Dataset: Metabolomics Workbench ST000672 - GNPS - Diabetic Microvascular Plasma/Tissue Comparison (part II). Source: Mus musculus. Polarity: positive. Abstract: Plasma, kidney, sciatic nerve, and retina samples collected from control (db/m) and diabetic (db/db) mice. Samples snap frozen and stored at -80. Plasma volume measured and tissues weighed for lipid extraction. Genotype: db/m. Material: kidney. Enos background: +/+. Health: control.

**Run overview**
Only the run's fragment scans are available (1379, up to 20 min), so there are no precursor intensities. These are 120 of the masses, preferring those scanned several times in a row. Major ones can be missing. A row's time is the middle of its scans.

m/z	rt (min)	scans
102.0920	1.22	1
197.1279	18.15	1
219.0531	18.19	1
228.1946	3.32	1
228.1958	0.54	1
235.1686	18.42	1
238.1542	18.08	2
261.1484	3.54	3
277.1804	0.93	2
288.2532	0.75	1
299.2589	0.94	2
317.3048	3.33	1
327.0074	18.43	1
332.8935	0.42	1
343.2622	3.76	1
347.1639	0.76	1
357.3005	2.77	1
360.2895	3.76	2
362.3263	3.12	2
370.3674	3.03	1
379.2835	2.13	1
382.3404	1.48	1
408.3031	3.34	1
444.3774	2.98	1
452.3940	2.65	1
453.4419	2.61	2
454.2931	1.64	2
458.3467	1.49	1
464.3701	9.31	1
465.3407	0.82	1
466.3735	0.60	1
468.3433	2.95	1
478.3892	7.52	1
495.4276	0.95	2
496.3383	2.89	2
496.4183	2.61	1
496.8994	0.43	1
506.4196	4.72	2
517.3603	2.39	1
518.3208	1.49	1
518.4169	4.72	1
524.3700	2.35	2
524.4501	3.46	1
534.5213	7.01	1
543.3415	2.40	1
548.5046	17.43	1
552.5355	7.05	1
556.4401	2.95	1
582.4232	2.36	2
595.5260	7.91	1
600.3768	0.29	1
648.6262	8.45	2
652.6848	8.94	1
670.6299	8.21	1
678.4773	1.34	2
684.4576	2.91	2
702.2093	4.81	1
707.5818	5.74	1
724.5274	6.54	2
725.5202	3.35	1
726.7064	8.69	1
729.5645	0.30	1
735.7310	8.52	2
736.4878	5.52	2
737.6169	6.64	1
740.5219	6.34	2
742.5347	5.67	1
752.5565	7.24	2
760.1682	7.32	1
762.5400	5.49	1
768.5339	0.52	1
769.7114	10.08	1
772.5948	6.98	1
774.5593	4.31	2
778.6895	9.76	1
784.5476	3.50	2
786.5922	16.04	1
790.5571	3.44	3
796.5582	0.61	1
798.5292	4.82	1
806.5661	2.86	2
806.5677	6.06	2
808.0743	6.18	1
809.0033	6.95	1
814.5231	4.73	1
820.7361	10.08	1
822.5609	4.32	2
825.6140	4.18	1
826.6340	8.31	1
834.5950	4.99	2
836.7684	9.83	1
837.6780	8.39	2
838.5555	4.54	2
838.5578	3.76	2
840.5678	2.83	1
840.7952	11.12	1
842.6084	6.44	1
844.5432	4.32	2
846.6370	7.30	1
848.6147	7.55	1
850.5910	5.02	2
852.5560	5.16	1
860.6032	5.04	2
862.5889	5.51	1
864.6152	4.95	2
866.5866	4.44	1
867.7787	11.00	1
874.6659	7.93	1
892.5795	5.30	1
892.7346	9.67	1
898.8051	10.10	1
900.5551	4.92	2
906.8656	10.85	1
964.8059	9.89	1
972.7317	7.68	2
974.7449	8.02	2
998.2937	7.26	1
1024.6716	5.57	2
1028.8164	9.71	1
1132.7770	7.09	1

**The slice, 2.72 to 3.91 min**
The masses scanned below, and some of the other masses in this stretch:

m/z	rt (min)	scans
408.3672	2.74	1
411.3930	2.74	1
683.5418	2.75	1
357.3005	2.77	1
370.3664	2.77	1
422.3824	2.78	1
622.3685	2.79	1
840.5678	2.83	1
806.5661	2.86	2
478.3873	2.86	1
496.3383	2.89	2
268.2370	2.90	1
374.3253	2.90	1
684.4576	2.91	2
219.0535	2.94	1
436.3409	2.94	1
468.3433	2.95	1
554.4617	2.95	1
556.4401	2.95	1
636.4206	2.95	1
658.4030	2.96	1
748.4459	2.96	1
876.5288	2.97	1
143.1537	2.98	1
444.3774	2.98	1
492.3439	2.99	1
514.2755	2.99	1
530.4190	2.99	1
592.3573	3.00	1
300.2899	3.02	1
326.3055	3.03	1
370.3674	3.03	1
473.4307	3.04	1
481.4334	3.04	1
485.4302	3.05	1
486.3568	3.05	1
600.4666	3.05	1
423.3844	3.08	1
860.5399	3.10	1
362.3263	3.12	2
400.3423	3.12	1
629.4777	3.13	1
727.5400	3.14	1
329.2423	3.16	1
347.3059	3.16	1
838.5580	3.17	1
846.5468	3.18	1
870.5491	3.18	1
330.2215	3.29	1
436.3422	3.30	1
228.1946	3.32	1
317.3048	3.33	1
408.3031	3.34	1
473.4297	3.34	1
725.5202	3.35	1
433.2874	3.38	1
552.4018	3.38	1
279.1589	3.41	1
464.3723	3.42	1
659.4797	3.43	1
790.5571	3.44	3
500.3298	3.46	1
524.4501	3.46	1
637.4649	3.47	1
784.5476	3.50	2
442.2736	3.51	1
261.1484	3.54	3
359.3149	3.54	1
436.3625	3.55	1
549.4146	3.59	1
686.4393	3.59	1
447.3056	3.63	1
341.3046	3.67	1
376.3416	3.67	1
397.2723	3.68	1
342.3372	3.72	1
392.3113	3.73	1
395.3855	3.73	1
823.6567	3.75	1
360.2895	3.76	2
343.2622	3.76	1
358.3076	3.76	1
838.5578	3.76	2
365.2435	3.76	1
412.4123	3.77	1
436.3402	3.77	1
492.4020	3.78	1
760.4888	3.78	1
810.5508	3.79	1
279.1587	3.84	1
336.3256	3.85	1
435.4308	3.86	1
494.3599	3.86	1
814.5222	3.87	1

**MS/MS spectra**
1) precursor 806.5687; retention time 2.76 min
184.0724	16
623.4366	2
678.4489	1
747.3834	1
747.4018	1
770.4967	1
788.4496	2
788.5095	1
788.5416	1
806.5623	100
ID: PC 38:6, C46H80NO8P, [M+H]+; phosphatidylcholine by its class-specific fragments.
Peak assignments:
678.4489: C38H65NO7P+
806.5623: precursor

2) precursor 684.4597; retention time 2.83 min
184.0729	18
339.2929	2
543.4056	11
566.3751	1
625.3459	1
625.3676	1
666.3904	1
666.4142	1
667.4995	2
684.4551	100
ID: Ion formula C37H67NO8P+; adduct and structure open. Estimated probability 1.00. Likely class: Glycerophospholipids.
Peak assignments:
339.2929: C24H37N+•
566.3751: C35H53NO3P+
684.4551: precursor

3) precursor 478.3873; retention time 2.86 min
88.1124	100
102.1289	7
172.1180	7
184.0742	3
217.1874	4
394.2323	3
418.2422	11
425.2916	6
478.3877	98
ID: Ion formula C29H52NO4+; adduct and structure open. Estimated probability 0.97.
Peak assignments:
88.1124: C5H14N+
102.1289: C6H16N+
478.3877: precursor

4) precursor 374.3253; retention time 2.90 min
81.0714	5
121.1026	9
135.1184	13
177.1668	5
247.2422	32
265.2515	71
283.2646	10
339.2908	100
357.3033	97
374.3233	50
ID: Lipid MG 18:1 (C21H40O4, [M+NH4]+); chains and positions are not fixed. Estimated probability 0.90.
Peak assignments:
121.1026: C9H13+
247.2422: C18H31+
265.2515: C18H33O+
283.2646: C18H35O2+
339.2908: C21H39O3+
374.3233: precursor

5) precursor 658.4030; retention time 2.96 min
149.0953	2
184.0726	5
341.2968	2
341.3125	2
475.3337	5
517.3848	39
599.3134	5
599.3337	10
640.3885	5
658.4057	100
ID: Best ion formula, uncertain: C32H62NNaO9P+. Another ion of the same compound would help confirm this. Estimated probability 0.61.
Peak assignments:
149.0953: C10H13O+
517.3848: C30H54NaO5+
599.3337: C29H53NaO9P+
658.4057: precursor

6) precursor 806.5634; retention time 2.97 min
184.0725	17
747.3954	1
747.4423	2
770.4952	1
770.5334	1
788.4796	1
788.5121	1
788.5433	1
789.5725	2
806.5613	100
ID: phosphatidylcholine; PC 38:6; C46H80NO8P; [M+H]+.

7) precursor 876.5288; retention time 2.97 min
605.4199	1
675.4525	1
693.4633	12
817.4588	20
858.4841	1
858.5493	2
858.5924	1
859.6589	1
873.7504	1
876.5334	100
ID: C46H80NNaO11P+; most likely C46H80NO11P as [M+Na]+. No structure assigned. Estimated probability 0.90. Likely class: Glycerophospholipids.
Ranked candidates for C46H80NO11P [M+Na]+:
PC(18:4(6Z,9Z,12Z,15Z)/PGF1alpha), CCC=CCC=CCC=CCC=CCCCCC(=O)OCC(COP(=O)([O-])OCC[N+](C)(C)C)OC(=O)CCCCCCC1C(O)CC(O)C1C=CC(O)CCCCC (17%)
CCCCCC=CCC=CCCCCCCCC(=O)OC(COC(=O)CCCC=CCC1C(O)CC(=O)C1C=CC(O)CCCCC)COP(=O)([O-])OCC[N+](C)(C)C (5%)
CCCCCC=CCC=CCC=CCC(O)C(O)CCCC(=O)OC(COC(=O)CCCCCCCCc1oc(CCC)c(C)c1C)COP(=O)([O-])OCC[N+](C)(C)C (4%)
CCCCCC=CCC=CCC=CCC(O)C(O)CCCC(=O)OCC(COP(=O)([O-])OCC[N+](C)(C)C)OC(=O)CCCCCCCCc1oc(CCC)c(C)c1C (4%)
not listed (70%)
Peak assignments:
817.4588: C43H71NaO11P+
876.5334: precursor

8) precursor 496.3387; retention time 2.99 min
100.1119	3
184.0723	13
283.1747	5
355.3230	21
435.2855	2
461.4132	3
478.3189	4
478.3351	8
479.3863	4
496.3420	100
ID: Ion formula C24H51NO7P+; adduct and structure open. Estimated probability 1.00. Likely class: Glycerophospholipids.
Peak assignments:
100.1119: C6H14N+
355.3230: C22H43O3+
435.2855: C22H44O6P+
496.3420: precursor

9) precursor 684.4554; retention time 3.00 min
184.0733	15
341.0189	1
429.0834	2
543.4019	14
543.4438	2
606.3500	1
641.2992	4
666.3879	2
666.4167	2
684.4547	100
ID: Ion formula C37H67NO8P+; adduct and structure open. This scan alone may not settle the call. Estimated probability 0.93.
Peak assignments:
543.4438: C35H59O4+
684.4547: precursor

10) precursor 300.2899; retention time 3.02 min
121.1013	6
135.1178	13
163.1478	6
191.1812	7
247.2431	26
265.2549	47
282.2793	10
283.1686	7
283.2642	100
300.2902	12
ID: Ion formula C18H38NO2+; adduct and structure open. Estimated probability 1.00.
Peak assignments:
121.1013: C9H13+
135.1178: C10H15+
163.1478: C12H19+
247.2431: C18H31+
265.2549: C18H33O+
282.2793: C18H36NO+
283.2642: C18H35O2+
300.2902: precursor

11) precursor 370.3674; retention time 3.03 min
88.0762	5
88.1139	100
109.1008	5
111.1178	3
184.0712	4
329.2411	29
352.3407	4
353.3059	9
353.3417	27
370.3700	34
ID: Ion formula C23H48NO2+; adduct and structure open. This scan alone may not settle the call. Some main peaks are unassigned, so the spectrum may be mixed.

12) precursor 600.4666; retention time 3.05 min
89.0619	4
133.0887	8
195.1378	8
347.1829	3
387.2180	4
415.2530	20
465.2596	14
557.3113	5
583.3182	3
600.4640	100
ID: Ion formula C30H66NO10+; adduct and structure open. Estimated probability 0.98. Likely class: Organooxygen compounds.
Peak assignments:
195.1378: C12H19O2+
415.2530: C18H39O10+
600.4640: precursor

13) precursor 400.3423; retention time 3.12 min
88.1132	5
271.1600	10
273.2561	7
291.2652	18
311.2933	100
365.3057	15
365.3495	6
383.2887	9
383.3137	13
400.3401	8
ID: Ion formula C23H46NO4+; adduct and structure open. Estimated probability 0.98.
Ranked candidates for C23H42O4 [M+NH4]+:
2-prop-2-enoyloxyethyl octadecanoate, C=CC(=O)OCCOC(=O)CCCCCCCCCCCCCCCCC (23%)
C=CC(=O)OCCCCOC(=O)CCCCCCCCCCCCCCC (in silico) (3%)
not listed (74%)
Peak assignments:
273.2561: C20H33+
311.2933: C20H39O2+
365.3057: C23H41O3+
383.3137: C23H43O4+
400.3401: precursor

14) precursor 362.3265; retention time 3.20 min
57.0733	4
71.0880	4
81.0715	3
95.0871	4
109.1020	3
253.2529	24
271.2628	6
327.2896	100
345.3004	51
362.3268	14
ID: Likely the lipid MG 17:0 (C20H40O4, [M+NH4]+). Estimated probability 0.83.
Peak assignments:
253.2529: C17H33O+
271.2628: C17H35O2+
327.2896: C20H39O3+
345.3004: C20H41O4+
362.3268: precursor

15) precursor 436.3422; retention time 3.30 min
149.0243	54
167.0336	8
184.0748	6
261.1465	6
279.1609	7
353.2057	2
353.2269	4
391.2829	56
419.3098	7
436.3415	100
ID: C26H46NO4+; most likely C26H42O4 as [M+NH4]+. No structure assigned. Estimated probability 0.93. Likely class: Benzene and substituted derivatives.
Peak assignments:
149.0243: C8H5O3+
167.0336: C8H7O4+
279.1609: C16H23O4+
391.2829: C24H39O4+
436.3415: precursor

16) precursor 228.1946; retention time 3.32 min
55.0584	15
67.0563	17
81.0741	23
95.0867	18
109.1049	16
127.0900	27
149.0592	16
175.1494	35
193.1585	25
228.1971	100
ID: Ion formula C13H26NO2+; adduct and structure open.

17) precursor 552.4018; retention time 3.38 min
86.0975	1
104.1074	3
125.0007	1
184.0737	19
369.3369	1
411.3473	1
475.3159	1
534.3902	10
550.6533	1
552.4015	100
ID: Fragments are those of a lysophosphatidylcholine. Mass fits LPC 20:0, C28H58NO7P, as [M+H]+.
Peak assignments:
104.1074: C5H14NO+
125.0007: C2H6O4P+
369.3369: C23H45O3+
534.3902: C28H57NO6P+
552.4015: precursor

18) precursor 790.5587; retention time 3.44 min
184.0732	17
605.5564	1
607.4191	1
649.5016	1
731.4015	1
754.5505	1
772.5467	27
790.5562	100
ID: Best ion formula, uncertain: C42H81NO10P+. Estimated probability 0.69.
Peak assignments:
772.5467: C42H79NO9P+
790.5562: precursor

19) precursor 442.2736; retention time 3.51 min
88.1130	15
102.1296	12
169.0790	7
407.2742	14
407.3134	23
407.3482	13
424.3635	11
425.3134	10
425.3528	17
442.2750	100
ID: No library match. Formula: undetermined. Small ions: 88.1130 C5H14N+.

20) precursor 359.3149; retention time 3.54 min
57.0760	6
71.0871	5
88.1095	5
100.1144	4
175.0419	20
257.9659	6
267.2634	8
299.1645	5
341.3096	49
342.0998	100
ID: Ion formula C21H43O4+; adduct and structure open. This scan alone may not settle the call.

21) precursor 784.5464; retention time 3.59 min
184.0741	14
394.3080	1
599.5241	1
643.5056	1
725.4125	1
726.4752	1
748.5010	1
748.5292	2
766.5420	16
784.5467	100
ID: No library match. Formula: undetermined. Losses from the precursor: H2O to 766.5420, 2 H2O to 748.5292.

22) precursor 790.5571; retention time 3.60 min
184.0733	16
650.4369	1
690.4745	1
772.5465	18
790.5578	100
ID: Best ion formula, uncertain: C42H81NO10P+. Estimated probability 0.90. Likely class: Glycerophospholipids.
Peak assignments:
650.4369: C33H65NO9P+
690.4745: C36H69NO9P+
772.5465: C42H79NO9P+
790.5578: precursor

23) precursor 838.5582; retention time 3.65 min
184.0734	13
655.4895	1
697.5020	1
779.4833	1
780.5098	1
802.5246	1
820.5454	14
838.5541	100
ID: C46H81NO10P+; most likely C46H80NO10P as [M+H]+. No structure assigned. Estimated probability 0.79. Likely class: Glycerophospholipids.
Peak assignments:
779.4833: C43H72O10P+
820.5454: C46H79NO9P+
838.5541: precursor

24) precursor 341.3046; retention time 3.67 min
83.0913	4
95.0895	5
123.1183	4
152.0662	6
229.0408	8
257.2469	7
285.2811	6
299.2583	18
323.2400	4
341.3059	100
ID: Best ion formula, uncertain: C21H41O3+.

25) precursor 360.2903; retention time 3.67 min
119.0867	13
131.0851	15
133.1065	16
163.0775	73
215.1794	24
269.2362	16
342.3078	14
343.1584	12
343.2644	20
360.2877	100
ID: Best ion formula, uncertain: C23H38NO2+. This scan alone may not settle the call.

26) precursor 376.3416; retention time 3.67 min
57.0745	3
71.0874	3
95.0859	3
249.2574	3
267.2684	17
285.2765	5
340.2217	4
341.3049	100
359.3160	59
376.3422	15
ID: C21H46NO4+; most likely C21H42O4 as [M+NH4]+. No structure assigned. Estimated probability 1.00. Likely class: Glycerolipids.
Peak assignments:
267.2684: C18H35O+
341.3049: C21H41O3+
359.3160: C21H43O4+
376.3422: precursor

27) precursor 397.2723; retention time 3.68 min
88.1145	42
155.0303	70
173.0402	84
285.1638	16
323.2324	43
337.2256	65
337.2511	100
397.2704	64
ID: Comes out with scan 26, and the two masses fit one molecule, C21H42O4, as [M+NH4]+ there and [M+K]+ here. That would make the ion C21H42KO4+.

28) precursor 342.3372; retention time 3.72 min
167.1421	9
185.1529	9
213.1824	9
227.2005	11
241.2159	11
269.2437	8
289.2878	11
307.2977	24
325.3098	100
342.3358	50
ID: Ion formula C21H44NO2+; adduct and structure open. Estimated probability 0.99.
Ranked candidates for C21H40O2 [M+NH4]+:
10-[(1R,2S)-2-octylcyclopropyl]decanoic acid, CCCCCCCCC1CC1CCCCCCCCCC(=O)O (10%)
not listed (90%)
Peak assignments:
167.1421: C11H19O+
185.1529: C11H21O2+
227.2005: C14H27O2+
241.2159: C15H29O2+
289.2878: C21H37+
307.2977: C21H39O+
325.3098: C21H41O2+
342.3358: precursor

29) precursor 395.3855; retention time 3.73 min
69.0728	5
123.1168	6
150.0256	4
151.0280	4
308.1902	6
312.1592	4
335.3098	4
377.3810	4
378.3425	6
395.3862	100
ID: Best ion formula, uncertain: C26H51O2+. This scan alone may not settle the call.

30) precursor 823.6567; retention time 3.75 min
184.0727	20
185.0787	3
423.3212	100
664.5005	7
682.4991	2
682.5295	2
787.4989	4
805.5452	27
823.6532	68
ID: Best ion formula, uncertain: C54H88NaO4+. Estimated probability 0.79.
Peak assignments:
423.3212: C27H44NaO2+
823.6532: precursor

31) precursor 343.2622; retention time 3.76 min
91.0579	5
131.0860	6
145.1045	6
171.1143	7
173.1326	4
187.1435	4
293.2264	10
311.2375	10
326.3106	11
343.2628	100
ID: Best ion formula, uncertain: C23H35O2+.

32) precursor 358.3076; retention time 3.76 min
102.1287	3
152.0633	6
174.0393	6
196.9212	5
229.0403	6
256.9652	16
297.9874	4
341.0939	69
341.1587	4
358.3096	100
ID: Ion formula C22H41NNaO+; adduct and structure open. Another ion of the same compound would help confirm this.

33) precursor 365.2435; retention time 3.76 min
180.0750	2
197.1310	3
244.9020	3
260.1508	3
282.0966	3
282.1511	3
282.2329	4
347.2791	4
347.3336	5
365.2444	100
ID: Best ion formula, uncertain: C23H34NaO2+. Another ion of the same compound would help confirm this.

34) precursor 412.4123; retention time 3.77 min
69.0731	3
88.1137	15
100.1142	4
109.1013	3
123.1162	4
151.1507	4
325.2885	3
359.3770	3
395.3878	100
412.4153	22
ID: Best ion formula, uncertain: C26H54NO2+. This spectrum alone may not be enough to confirm it. Estimated probability 0.65.
Peak assignments:
123.1162: C9H15+
395.3878: C26H51O2+
412.4153: precursor

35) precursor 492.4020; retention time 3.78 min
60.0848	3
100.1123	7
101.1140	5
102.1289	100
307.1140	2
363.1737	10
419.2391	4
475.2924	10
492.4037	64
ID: Best ion formula, uncertain: C30H54NO4+. This scan alone may not settle the call. Estimated probability 0.72.
Peak assignments:
100.1123: C6H14N+
102.1289: C6H16N+
492.4037: precursor

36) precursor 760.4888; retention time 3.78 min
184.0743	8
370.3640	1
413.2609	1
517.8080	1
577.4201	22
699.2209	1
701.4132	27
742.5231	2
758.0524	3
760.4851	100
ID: Best ion formula, uncertain: C41H72NNaO8P+.
Peak assignments:
701.4132: C38H63NaO8P+
760.4851: precursor

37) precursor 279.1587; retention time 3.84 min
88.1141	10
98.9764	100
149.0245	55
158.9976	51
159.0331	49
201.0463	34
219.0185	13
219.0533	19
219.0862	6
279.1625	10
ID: Reads as calcium adduct ion (CaC10H27N2O4+). Estimated probability 0.73.

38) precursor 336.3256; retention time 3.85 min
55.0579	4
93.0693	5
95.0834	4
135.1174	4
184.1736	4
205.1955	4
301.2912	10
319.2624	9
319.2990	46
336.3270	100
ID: Best ion formula, uncertain: C22H42NO+. Estimated probability 0.88.
Peak assignments:
93.0693: C7H9+
135.1174: C10H15+
205.1955: C15H25+
301.2912: C22H37+
319.2990: C22H39O+
336.3270: precursor

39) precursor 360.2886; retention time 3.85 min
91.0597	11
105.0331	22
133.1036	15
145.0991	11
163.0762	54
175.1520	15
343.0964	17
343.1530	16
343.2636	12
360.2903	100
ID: Best ion formula, uncertain: C23H38NO2+.

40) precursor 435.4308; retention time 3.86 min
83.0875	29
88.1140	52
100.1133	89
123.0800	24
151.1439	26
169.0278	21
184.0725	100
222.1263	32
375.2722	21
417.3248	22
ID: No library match. Formula: undetermined. Small ions: 100.1133 C6H14N+.

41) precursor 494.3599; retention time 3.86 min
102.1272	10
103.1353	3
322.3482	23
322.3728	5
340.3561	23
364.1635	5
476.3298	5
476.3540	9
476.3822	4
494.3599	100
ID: Likely the lipid LPE O-20:1 (C25H52NO6P, [M+H]+). Estimated probability 0.86.
Peak assignments:
102.1272: C6H16N+
322.3482: C22H44N+
340.3561: C22H46NO+
476.3540: C25H51NO5P+
494.3599: precursor

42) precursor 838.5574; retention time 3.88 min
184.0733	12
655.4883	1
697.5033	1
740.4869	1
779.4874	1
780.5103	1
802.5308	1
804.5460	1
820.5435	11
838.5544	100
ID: C46H81NO10P+; most likely C46H80NO10P as [M+H]+. No structure assigned. Estimated probability 0.77. Likely class: Glycerophospholipids.
Peak assignments:
740.4869: C40H71NO9P+
779.4874: C43H72O10P+
820.5435: C46H79NO9P+
838.5544: precursor

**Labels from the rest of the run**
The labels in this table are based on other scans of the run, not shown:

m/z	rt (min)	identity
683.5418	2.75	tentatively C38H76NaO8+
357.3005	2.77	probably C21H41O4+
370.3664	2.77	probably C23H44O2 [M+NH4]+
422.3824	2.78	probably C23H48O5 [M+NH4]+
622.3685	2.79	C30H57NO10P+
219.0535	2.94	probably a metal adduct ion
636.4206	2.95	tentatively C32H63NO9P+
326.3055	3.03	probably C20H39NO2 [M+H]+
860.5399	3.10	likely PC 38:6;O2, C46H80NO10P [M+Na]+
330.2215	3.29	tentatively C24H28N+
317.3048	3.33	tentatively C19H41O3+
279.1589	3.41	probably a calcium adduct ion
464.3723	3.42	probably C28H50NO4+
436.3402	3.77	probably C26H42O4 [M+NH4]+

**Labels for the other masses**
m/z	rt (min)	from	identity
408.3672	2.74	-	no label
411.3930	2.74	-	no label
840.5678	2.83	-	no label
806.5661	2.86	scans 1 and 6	PC 38:6, C46H80NO8P [M+H]+
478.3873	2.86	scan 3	C29H52NO4+
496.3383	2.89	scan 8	C24H51NO7P+
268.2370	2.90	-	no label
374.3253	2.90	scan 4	MG 18:1, C21H40O4 [M+NH4]+
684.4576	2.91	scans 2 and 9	C37H67NO8P+
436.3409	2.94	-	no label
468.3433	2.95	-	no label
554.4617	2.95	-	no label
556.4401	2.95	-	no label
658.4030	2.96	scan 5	tentatively C32H62NNaO9P+
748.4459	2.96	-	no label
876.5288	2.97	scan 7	probably C46H80NO11P [M+Na]+
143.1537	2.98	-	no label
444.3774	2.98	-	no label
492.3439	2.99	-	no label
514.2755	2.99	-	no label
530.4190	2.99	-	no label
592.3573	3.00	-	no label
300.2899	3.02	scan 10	C18H38NO2+
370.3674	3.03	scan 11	probably C23H48NO2+ (the spectrum may be mixed)
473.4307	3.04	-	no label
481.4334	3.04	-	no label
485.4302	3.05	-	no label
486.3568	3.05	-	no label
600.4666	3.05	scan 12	C30H66NO10+
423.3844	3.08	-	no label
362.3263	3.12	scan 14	likely MG 17:0, C20H40O4 [M+NH4]+
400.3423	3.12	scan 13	C23H46NO4+
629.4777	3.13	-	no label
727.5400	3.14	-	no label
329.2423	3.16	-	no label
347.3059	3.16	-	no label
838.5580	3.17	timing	probably [M+H]+ of the molecule that gives 860.5399 (likely PC 38:6;O2)
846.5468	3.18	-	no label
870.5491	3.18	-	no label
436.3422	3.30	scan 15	probably C26H42O4 [M+NH4]+
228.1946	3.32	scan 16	probably C13H26NO2+
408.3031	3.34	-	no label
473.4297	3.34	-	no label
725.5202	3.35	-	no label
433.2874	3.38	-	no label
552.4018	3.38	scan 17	LPC 20:0, C28H58NO7P [M+H]+
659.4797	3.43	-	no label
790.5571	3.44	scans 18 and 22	tentatively C42H81NO10P+
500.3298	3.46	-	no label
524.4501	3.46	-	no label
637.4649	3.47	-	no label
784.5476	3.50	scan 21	no label
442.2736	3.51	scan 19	no label
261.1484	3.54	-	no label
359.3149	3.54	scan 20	probably C21H43O4+
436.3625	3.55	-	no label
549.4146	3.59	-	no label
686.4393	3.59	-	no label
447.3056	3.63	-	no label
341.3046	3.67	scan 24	tentatively C21H41O3+
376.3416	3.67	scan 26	probably C21H42O4 [M+NH4]+
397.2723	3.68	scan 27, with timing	probably [M+K]+ of the molecule that gives 376.3416 (C21H42O4)
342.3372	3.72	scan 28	C21H44NO2+
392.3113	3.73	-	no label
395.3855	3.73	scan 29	tentatively C26H51O2+
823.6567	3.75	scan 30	tentatively C54H88NaO4+
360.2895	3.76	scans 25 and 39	tentatively C23H38NO2+
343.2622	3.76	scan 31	tentatively C23H35O2+
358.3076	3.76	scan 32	probably C22H41NNaO+
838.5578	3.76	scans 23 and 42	probably C46H80NO10P [M+H]+
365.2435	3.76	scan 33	tentatively C23H34NaO2+
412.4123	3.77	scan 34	tentatively C26H54NO2+
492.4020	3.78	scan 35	tentatively C30H54NO4+
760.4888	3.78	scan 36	tentatively C41H72NNaO8P+
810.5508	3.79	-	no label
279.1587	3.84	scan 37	probably a calcium adduct ion
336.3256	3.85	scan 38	tentatively C22H42NO+
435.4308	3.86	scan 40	no label
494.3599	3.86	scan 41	likely LPE O-20:1, C25H52NO6P [M+H]+
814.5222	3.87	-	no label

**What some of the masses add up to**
- At 3.10 min, 2 masses probably come from one molecule, likely PC 38:6;O2 (C46H80NO10P): 860.5399 [M+Na]+ and 838.5580 [M+H]+.
- At 3.67 min, 2 masses probably come from one molecule, C21H42O4: 376.3416 [M+NH4]+ and 397.2723 [M+K]+.